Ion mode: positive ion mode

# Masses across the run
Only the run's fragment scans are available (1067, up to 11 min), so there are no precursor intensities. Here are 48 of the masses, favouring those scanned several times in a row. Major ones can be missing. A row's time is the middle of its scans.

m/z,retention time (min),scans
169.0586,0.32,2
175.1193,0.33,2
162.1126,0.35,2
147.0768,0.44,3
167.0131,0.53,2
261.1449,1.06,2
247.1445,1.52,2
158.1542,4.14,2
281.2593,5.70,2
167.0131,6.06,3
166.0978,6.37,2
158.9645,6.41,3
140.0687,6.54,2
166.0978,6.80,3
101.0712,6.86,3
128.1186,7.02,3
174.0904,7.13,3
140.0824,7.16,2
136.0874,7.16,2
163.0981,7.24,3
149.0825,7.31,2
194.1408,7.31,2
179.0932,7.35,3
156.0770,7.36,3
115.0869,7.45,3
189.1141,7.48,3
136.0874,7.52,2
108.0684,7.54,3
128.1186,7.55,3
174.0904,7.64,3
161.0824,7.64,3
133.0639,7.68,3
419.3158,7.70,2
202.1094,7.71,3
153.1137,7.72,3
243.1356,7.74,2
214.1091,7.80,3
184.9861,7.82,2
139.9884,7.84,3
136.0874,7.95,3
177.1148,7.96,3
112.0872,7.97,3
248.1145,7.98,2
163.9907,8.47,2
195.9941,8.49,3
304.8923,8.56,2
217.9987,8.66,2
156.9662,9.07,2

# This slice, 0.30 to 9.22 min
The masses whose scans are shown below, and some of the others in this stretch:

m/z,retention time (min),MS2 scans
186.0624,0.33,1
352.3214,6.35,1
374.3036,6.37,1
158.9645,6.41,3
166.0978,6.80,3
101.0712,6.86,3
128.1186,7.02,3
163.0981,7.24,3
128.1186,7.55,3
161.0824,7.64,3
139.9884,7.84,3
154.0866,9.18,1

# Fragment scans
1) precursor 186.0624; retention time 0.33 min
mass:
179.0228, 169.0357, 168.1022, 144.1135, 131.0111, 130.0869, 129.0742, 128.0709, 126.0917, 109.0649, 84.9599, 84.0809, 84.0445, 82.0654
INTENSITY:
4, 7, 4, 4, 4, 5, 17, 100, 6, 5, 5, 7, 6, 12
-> Ion formula C5H8N5O3+; adduct and structure open. This ion alone may not settle the call. Some main peaks are unassigned, so the spectrum may be mixed.

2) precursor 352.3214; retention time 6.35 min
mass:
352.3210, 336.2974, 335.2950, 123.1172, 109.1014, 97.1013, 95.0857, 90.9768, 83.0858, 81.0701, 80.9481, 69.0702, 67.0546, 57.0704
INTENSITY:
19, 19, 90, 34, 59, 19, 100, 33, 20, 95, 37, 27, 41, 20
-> A weak lead: FA 22:3, C22H38O2, [M+NH4]+. Confidence 0.53.
Peak assignments: 352.3210 C22H42NO2+ precursor; 335.2950 C22H39O2+ (NH3 lost); 123.1172 C9H15+; 109.1014 C8H13+; 97.1013 C7H13+; 95.0857 C7H11+; 83.0858 C6H11+; 81.0701 C6H9+; 69.0702 C5H9+; 67.0546 C5H7+; 57.0704 C4H9+

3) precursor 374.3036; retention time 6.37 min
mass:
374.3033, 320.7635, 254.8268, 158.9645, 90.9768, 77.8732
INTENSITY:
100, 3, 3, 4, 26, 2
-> Ion formula C22H41NNaO2+; adduct and structure open. This ion alone may not settle the call.

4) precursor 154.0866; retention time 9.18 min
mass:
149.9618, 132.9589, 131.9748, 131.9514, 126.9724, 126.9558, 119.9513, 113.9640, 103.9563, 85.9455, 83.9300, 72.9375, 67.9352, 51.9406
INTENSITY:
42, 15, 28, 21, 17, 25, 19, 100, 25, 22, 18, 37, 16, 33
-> Ion formula probably C8H12NO2+. This ion alone may not settle the call. Some main peaks are unassigned, so the spectrum may be mixed.

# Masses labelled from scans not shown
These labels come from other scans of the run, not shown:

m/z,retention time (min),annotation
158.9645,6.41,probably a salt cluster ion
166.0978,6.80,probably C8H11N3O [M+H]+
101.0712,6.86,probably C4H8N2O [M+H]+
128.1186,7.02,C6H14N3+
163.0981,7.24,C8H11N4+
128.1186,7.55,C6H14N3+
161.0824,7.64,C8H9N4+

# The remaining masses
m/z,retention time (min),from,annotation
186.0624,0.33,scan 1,probably C5H8N5O3+ (the spectrum may be mixed)
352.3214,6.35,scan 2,"tentatively FA 22:3, C22H38O2 [M+NH4]+"
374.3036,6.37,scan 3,probably C22H41NNaO2+
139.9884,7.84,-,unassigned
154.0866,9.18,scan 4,tentatively C8H12NO2+ (the spectrum may be mixed)